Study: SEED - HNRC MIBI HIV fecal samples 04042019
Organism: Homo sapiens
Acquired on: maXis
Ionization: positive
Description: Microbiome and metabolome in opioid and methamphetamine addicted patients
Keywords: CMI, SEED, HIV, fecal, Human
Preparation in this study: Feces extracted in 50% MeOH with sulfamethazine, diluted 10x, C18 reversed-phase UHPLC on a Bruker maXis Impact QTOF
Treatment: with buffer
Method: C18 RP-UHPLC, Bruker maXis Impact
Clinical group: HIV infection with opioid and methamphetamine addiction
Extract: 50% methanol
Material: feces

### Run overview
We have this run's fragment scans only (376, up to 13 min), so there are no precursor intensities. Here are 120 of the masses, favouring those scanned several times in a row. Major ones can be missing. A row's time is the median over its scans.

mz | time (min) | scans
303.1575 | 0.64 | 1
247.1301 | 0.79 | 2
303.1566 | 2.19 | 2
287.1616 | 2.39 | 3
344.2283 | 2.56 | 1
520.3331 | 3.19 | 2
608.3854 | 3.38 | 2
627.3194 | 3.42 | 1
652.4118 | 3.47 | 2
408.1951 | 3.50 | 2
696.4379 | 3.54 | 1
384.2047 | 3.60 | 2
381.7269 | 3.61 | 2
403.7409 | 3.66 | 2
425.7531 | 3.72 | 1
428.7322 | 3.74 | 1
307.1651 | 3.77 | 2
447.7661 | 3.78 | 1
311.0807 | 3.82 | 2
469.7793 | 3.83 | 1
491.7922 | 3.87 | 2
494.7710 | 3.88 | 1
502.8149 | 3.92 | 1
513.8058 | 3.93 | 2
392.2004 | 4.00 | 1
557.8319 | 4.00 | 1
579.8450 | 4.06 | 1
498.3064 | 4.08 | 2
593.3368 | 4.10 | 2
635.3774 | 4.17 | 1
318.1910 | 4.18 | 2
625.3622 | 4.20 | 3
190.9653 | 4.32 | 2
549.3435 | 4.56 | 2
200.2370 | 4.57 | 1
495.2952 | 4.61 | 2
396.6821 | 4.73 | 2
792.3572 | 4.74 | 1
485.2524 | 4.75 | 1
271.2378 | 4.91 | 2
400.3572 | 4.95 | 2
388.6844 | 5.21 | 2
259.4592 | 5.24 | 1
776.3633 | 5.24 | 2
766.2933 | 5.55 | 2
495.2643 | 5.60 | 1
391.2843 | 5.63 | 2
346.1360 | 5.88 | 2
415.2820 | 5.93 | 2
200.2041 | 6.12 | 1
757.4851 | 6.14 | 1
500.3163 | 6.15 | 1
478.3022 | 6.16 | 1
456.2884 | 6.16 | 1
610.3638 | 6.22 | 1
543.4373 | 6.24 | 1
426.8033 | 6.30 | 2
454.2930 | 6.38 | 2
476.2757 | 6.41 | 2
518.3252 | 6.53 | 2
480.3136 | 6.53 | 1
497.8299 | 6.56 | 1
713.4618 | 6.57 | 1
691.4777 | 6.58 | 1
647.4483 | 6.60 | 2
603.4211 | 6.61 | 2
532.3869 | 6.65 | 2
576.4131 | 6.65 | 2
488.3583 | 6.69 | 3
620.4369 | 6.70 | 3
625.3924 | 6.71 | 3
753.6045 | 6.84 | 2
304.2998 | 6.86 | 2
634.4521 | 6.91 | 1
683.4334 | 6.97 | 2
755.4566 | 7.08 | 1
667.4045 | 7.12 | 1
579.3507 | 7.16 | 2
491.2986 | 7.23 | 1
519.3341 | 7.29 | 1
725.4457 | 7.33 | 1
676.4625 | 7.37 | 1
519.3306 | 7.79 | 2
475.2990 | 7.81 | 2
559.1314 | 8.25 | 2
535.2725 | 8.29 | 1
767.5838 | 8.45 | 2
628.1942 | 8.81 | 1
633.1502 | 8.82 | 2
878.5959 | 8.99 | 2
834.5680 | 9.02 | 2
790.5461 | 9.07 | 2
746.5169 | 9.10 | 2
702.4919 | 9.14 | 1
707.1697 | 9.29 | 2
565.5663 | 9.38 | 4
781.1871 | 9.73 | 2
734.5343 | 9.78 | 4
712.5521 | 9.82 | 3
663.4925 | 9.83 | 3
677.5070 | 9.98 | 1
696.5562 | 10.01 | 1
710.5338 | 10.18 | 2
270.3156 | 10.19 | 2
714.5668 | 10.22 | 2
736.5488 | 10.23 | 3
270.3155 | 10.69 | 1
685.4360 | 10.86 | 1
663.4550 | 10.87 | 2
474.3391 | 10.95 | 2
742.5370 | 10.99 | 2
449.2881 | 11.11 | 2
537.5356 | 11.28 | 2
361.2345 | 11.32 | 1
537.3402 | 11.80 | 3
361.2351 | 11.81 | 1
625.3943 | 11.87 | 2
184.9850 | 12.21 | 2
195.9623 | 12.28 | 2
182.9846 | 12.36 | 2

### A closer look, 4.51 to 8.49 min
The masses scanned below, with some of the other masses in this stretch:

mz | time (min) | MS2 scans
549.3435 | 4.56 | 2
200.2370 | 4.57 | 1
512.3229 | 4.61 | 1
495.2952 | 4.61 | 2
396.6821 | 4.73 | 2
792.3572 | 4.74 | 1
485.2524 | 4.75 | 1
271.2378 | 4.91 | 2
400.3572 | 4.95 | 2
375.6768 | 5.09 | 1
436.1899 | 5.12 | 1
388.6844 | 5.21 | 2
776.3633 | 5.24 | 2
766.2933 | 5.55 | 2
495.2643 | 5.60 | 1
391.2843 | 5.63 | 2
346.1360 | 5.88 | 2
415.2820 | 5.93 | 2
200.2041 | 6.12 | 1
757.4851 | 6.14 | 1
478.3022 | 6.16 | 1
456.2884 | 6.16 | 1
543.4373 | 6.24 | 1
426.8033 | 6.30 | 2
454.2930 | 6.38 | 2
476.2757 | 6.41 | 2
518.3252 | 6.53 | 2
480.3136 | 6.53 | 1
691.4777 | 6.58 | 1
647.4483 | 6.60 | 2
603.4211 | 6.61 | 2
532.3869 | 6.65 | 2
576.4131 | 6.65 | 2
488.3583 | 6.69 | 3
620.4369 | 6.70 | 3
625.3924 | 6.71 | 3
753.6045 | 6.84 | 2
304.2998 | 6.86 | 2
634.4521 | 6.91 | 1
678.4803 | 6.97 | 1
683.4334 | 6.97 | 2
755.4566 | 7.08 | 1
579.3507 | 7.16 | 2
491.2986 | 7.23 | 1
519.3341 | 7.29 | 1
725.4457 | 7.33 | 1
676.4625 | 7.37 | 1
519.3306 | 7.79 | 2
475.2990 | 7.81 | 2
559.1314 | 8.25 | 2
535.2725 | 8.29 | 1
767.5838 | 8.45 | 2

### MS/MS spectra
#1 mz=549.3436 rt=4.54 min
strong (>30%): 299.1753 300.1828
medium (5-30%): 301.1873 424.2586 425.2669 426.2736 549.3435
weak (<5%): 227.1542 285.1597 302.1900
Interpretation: Ion C32H45N4O4+, likely [M+H]+ of C32H44N4O4; structure open. Estimated probability 0.89. Likely class: Tetrapyrroles and derivatives. This scan alone may not settle the call.
Annotated peaks:
- 299.1753 = C18H23N2O2+
- 300.1828 = C18H24N2O2+•
- 424.2586 = C25H34N3O3+
- 425.2669 = C27H37O4+
- 426.2736 = C25H36N3O3+
- 549.3435 = C32H45N4O4+ precursor

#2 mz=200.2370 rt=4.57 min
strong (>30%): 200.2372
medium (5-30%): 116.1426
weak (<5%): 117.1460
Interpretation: Composition C13H30N+; not identified further. Estimated probability 1.00. Likely class: Organonitrogen compounds.
Annotated peaks:
- 116.1426 = C7H18N+ (C6H12 lost)
- 200.2372 = C13H30N+ precursor

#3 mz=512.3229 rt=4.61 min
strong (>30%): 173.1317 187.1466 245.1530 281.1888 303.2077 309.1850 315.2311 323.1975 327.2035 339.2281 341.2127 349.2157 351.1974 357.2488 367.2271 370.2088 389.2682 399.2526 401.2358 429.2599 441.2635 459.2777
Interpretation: Fragments with one fitting formula: 173.1317 C13H17+. Formula: undetermined. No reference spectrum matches.

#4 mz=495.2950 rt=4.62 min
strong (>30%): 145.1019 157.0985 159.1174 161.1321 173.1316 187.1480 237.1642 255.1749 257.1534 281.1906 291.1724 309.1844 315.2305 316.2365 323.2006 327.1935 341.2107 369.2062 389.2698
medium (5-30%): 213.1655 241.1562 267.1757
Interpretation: Losses from the precursor: C6H12O6 to 315.2305. Fragments with one fitting formula: 173.1316 C13H17+, 161.1321 C12H17+. Formula: undetermined. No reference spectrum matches.

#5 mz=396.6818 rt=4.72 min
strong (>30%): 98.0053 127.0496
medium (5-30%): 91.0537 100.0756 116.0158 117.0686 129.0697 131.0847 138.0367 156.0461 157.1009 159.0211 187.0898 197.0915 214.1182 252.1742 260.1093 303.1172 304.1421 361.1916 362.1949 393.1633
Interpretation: Fragments with one fitting formula: 157.1009 C12H13+, 131.0847 C10H11+, 129.0697 C10H9+, 127.0496 C5H7N2O2+, 100.0756 C5H10NO+, 91.0537 C7H7+. Formula: undetermined. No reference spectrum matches.

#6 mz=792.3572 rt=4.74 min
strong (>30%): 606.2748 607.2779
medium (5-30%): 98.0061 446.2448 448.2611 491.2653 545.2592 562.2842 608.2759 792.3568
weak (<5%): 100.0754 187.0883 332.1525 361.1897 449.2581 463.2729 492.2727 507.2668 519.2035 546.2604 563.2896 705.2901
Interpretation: Tentatively CN(Cc1csc(C(C)(C)O)n1)C(=O)NC(CCN1CCOCC1)C(=O)NC(CCC(Cc1ccccc1)NC(=O)OCc1cncs1)Cc1ccccc1 (C40H53N7O6S2, [M+H]+). Estimated probability 0.60. Likely class: Carboxylic acids and derivatives.
Annotated peaks:
- 98.0061 = C4H4NS+
- 792.3568 = C40H54N7O6S2+ precursor
Ranked candidates for C40H53N7O6S2 [M+H]+:
- CN(Cc1csc(C(C)(C)O)n1)C(=O)NC(CCN1CCOCC1)C(=O)NC(CCC(Cc1ccccc1)NC(=O)OCc1cncs1)Cc1ccccc1, p=60%
- CC(CO)c1nc(CN(C)C(=O)NC(CCN2CCOCC2)C(=O)NC(CCC(Cc2ccccc2)NC(=O)OCc2cncs2)Cc2ccccc2)cs1 (in silico), p=4%
- none of these, p=36%

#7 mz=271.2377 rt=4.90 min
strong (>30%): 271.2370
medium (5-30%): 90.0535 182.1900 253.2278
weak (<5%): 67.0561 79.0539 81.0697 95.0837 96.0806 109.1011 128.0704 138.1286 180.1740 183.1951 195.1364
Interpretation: Tentative composition C15H31N2O2+. This scan alone may not settle the call.

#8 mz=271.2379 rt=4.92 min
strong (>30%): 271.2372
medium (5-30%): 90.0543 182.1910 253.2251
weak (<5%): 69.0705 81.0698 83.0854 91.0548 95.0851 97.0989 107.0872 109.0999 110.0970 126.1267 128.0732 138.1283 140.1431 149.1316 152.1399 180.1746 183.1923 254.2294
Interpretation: Tentative composition C15H31N2O2+. This scan alone may not settle the call. Estimated probability 0.72.
Annotated peaks:
- 69.0705 = C5H9+
- 81.0698 = C6H9+
- 83.0854 = C6H11+
- 90.0543 = C3H8NO2+
- 95.0851 = C7H11+
- 109.0999 = C8H13+
- 110.0970 = C7H12N+
- 126.1267 = C8H16N+
- 140.1431 = C9H18N+
- 149.1316 = C11H17+
- 180.1746 = C12H22N+ (C3H9NO2 lost)
- 271.2372 = C15H31N2O2+ precursor

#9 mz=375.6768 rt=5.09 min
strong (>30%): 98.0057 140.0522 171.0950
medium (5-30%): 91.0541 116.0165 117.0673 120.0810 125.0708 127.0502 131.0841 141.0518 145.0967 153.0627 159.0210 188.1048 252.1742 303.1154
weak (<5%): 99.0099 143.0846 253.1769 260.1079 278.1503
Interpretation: Fragments with one fitting formula: 145.0967 C6H13N2O2+, 127.0502 C5H7N2O2+, 125.0708 C6H9N2O+, 91.0541 C7H7+. Possible markers: 91.0541 (benzyl or tropylium). Formula: undetermined. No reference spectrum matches.

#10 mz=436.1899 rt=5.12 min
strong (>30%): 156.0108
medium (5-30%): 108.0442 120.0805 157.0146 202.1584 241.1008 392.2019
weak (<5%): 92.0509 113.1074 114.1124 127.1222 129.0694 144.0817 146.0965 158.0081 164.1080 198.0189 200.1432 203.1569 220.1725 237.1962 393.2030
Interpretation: Likely CC(C)CN(CC(O)C(Cc1ccccc1)NC(=O)O)S(=O)(=O)c1ccc(N)cc1 (C21H29N3O5S, [M+H]+). Estimated probability 0.74. Likely class: Benzene and substituted derivatives.
Annotated peaks:
- 108.0442 = C6H6NO+
- 120.0805 = C8H10N+
- 129.0694 = C10H9+
- 156.0108 = C6H6NO2S+
- 202.1584 = C14H20N+
- 237.1962 = C14H25N2O+
- 241.1008 = C19H13+
Ranked candidates for C21H29N3O5S [M+H]+:
- CC(C)CN(CC(O)C(Cc1ccccc1)NC(=O)O)S(=O)(=O)c1ccc(N)cc1, p=74%
- none of these, p=26%

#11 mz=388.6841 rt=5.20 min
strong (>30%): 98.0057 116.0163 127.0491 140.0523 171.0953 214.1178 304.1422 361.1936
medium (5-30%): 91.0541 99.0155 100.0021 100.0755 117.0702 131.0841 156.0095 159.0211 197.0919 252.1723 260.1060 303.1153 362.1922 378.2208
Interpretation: Fragments with one fitting formula: 100.0755 C5H10NO+, 100.0021 C3H2NO3+, 91.0541 C7H7+. Formula: undetermined. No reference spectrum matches.

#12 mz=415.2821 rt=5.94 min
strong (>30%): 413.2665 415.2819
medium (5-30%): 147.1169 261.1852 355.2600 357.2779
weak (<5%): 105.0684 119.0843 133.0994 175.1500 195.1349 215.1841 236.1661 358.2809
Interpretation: Composition C24H40NaO4+; not identified further.

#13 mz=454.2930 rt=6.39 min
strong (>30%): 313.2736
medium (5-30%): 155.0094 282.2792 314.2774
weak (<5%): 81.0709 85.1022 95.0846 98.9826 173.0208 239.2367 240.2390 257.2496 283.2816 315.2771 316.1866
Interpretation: Level 3: LPE 16:0 | C21H44NO7P | [M+H]+.
Annotated peaks:
- 155.0094 = C3H8O5P+
- 313.2736 = C19H37O3+

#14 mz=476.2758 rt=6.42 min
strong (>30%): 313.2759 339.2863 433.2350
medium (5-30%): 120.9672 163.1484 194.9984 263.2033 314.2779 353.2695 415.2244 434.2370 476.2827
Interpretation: Appears at about the same time as scan 13, and together they fit one molecule, C21H44NO7P, as [M+H]+ there and [M+Na]+ here. So this ion is probably C21H44NNaO7P+.

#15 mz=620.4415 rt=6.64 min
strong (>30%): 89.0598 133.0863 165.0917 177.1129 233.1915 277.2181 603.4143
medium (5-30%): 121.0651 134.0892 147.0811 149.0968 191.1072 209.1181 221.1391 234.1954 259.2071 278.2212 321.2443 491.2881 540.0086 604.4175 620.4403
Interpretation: Fragments with one fitting formula: 89.0598 C4H9O2+. Possible markers: 89.0598 (polyethylene glycol unit). Formula: undetermined. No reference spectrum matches.

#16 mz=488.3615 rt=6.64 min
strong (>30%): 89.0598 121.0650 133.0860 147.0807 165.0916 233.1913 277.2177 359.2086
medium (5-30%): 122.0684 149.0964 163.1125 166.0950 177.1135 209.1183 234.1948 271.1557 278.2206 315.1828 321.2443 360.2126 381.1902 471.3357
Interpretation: Fragments with one fitting formula: 133.0860 C6H13O3+, 89.0598 C4H9O2+. Possible markers: 133.0860 (polyethylene glycol unit), 89.0598 (polyethylene glycol unit). Formula: undetermined. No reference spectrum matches.

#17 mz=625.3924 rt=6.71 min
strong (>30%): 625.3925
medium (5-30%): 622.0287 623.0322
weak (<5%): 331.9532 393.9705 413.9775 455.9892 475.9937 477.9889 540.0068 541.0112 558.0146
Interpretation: Composition C32H58NaO10+; not identified further. This ion alone may not settle the call.

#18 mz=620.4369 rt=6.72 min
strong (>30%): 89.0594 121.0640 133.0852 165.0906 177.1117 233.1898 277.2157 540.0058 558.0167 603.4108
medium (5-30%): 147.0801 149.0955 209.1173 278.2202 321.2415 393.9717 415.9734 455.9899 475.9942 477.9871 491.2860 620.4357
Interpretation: Tentatively Igepal CA, CC(C)(C)CC(C)(C)c1ccc(OCCOCCOCCOCCOCCOCCOCCOCCOCCO)cc1 (C32H58O10, [M+NH4]+). Estimated probability 0.51. Likely class: Benzene and substituted derivatives.
Annotated peaks:
- 89.0594 = C4H9O2+
- 121.0640 = C8H9O+
- 133.0852 = C6H13O3+
- 147.0801 = C10H11O+
- 149.0955 = C10H13O+
- 165.0906 = C10H13O2+
- 177.1117 = C8H17O4+
- 209.1173 = C12H17O3+
- 233.1898 = C16H25O+
- 277.2157 = C18H29O2+
- 321.2415 = C20H33O3+
- 620.4357 = C32H62NO10+ precursor
Ranked candidates for C32H58O10 [M+NH4]+:
- Igepal CA, CC(C)(C)CC(C)(C)c1ccc(OCCOCCOCCOCCOCCOCCOCCOCCOCCO)cc1, p=51%
- CCCCCCCCc1ccc(OCCOCCOCCOCCOCCOCCOCCOCCOCCO)cc1, p=13%
- CC(C)CCCCCc1ccc(OCCOCCOCCOCCOCCOCCOCCOCCOCCO)cc1, p=4%
- none of these, p=32%

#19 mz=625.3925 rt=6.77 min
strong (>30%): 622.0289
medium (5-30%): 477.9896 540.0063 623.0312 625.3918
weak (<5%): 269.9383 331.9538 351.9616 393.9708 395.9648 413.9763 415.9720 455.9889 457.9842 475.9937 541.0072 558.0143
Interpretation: Appears at about the same time as scan 18, and the two masses fit one molecule, C32H58O10, as [M+NH4]+ there and [M+Na]+ here. The ion is then C32H58NaO10+.

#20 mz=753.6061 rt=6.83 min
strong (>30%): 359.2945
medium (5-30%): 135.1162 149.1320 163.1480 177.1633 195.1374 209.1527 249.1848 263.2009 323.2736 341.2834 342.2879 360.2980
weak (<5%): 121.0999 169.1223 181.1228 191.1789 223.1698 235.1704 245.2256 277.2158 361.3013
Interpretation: Composition C48H81O6+; not identified further.

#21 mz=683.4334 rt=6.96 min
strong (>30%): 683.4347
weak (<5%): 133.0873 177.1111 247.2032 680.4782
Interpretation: Tentative composition C35H64NaO11+. This ion alone may not settle the call.

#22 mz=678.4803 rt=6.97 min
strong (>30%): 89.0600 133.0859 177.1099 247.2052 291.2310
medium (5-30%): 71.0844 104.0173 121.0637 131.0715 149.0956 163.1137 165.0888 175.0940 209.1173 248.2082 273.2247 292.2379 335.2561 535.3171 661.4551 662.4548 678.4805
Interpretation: Tentatively CCCCCCCCCc1ccc(OCCOCCOCCOCCOCCOCCOCCOCCOCCOCCO)cc1 or a related isomer (C35H64O11, [M+NH4]+). Estimated probability 0.50.
Annotated peaks:
- 71.0844 = C5H11+
- 89.0600 = C4H9O2+
- 121.0637 = C8H9O+
- 133.0859 = C6H13O3+
- 149.0956 = C10H13O+
- 209.1173 = C12H17O3+
- 247.2052 = C17H27O+
- 291.2310 = C19H31O2+
- 292.2379 = C19H32O2+•
- 335.2561 = C21H35O3+
- 678.4805 = C35H68NO11+ precursor
Ranked candidates for C35H64O11 [M+NH4]+:
- CCCCCCCCCc1ccc(OCCOCCOCCOCCOCCOCCOCCOCCOCCOCCO)cc1, p=27%
- CCCCCCC(C)(C)c1ccc(OCCOCCOCCOCCOCCOCCOCCOCCOCCOCCO)cc1, p=16%
- CC(C)CC(C)CC(C)c1ccc(OCCOCCOCCOCCOCCOCCOCCOCCOCCOCCO)cc1, p=4%
- none of these, p=53%

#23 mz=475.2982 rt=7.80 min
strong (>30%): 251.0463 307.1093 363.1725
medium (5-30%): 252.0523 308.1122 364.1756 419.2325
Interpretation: Ion C28H44O4P+, likely [M+H]+ of C28H43O4P; structure open.

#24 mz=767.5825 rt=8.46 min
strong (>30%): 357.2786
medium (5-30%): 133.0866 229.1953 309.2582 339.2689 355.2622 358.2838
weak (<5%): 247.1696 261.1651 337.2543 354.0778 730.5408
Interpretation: Ion C48H79O7+, likely [M+H]+ of C48H78O7; structure open. Estimated probability 0.86. Likely class: Steroids and steroid derivatives.
Annotated peaks:
- 355.2622 = C24H35O2+
- 357.2786 = C24H37O2+
Ranked candidates for C48H78O7 [M+H]+:
- CC(CCC(=O)OC1CCC2(C)C(C1)CC(O)C1C2CCC2(C)C(C(C)CCC(=O)O)CCC12)C1CCC2C3C(O)CC4CC(O)CCC4(C)C3CCC12C, p=12%
- CC(CCC(=O)OC1CCC2(C)C(CCC3C2CC(O)C2(C)C(C(C)CCC(=O)O)CCC32)C1)C1CCC2C3CCC4CC(O)CCC4(C)C3CC(O)C12C, p=8%
- CC(CCC(=O)O)C1CCC2C3C(O)CC4CC(OC(=O)CCC(C)C5CCC6C7CCC8CC(O)CCC8(C)C7CC(O)C56C)CCC4(C)C3CCC12C, p=3%
- CC(CCC(=O)OC1CCC2(C)C(C1)CC(O)C1C2CCC2(C)C(C(C)CCC(=O)O)CCC12)C1CCC2C3CC(O)C4CC(O)CCC4(C)C3CCC12C, p=3%
- CC(CCC(=O)OC1CC2CC(O)CCC2(C)C2CCC3(C)C(C(C)CCC(=O)O)CCC3C12)C1CCC2C3C(O)CC4CC(O)CCC4(C)C3CCC12C, p=3%
- none of these, p=71%

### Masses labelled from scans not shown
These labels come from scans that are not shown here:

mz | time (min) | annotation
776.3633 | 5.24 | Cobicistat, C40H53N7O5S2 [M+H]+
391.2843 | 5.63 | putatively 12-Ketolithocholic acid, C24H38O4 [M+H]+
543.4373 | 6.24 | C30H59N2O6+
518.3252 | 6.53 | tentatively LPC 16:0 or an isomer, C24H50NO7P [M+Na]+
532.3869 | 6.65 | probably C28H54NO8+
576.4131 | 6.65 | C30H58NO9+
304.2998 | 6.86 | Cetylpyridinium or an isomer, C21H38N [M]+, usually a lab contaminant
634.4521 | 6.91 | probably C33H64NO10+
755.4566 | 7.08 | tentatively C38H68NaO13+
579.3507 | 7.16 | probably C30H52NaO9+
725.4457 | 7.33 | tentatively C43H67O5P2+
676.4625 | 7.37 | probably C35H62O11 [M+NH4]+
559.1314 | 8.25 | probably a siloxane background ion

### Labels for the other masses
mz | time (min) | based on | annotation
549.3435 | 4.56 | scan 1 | probably C32H44N4O4 [M+H]+
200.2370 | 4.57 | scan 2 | C13H30N+
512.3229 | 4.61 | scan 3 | no label
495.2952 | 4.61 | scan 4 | no label
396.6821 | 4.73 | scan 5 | no label
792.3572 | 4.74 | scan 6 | tentatively CN(Cc1csc(C(C)(C)O)n1)C(=O)NC(CCN1CCOCC1)C(=O)NC(CCC(Cc1ccccc1)NC(=O)OCc1cncs1)Cc1ccccc1, C40H53N7O6S2 [M+H]+
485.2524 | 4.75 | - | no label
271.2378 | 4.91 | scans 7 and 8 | tentatively C15H31N2O2+
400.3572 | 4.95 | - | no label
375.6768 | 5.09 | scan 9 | no label
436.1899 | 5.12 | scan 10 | likely CC(C)CN(CC(O)C(Cc1ccccc1)NC(=O)O)S(=O)(=O)c1ccc(N)cc1, C21H29N3O5S [M+H]+
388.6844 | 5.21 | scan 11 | no label
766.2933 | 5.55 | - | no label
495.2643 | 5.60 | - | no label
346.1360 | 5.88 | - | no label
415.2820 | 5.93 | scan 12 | probably C24H40NaO4+
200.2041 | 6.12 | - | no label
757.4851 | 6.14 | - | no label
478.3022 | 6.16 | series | likely an ethoxylated polymer, one of a series 44.026 Da apart in neutral mass
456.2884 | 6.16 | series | likely an ethoxylated polymer, one of a series 44.026 Da apart in neutral mass
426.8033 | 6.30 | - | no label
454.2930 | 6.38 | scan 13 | LPE 16:0, C21H44NO7P [M+H]+
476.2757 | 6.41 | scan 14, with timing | probably [M+Na]+ of the molecule that gives 454.2930 (LPE 16:0)
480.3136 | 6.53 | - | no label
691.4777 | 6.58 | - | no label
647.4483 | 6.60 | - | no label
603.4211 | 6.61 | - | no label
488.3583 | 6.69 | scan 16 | no label
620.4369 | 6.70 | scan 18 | tentatively Igepal CA, C32H58O10 [M+NH4]+, usually a lab contaminant
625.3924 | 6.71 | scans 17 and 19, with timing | probably [M+Na]+ of the molecule that gives 620.4369 (tentatively Igepal CA), usually a lab contaminant
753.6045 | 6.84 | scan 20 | probably C48H81O6+
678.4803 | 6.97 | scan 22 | tentatively CCCCCCCCCc1ccc(OCCOCCOCCOCCOCCOCCOCCOCCOCCOCCO)cc1 or an isomer, C35H64O11 [M+NH4]+, usually a lab contaminant
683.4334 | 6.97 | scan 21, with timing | probably [M+Na]+ of the molecule that gives 678.4803 (C35H64O11), usually a lab contaminant
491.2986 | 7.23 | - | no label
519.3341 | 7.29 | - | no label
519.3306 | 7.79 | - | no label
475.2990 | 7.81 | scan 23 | probably C28H43O4P [M+H]+
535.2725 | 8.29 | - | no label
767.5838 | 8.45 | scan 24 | probably C48H78O7 [M+H]+

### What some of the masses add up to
- At 6.38 min, 2 masses probably come from one molecule, LPE 16:0 (C21H44NO7P): 454.2930 [M+H]+ and 476.2757 [M+Na]+.
- At 6.70 min, 2 masses probably come from one molecule, tentatively Igepal CA (C32H58O10), usually a lab contaminant: 620.4369 [M+NH4]+ and 625.3924 [M+Na]+.
- At 6.97 min, 2 masses probably come from one molecule, tentatively CCCCCCCCCc1ccc(OCCOCCOCCOCCOCCOCCOCCOCCOCCOCCO)cc1 or an isomer (C35H64O11), usually a lab contaminant: 678.4803 [M+NH4]+ and 683.4334 [M+Na]+.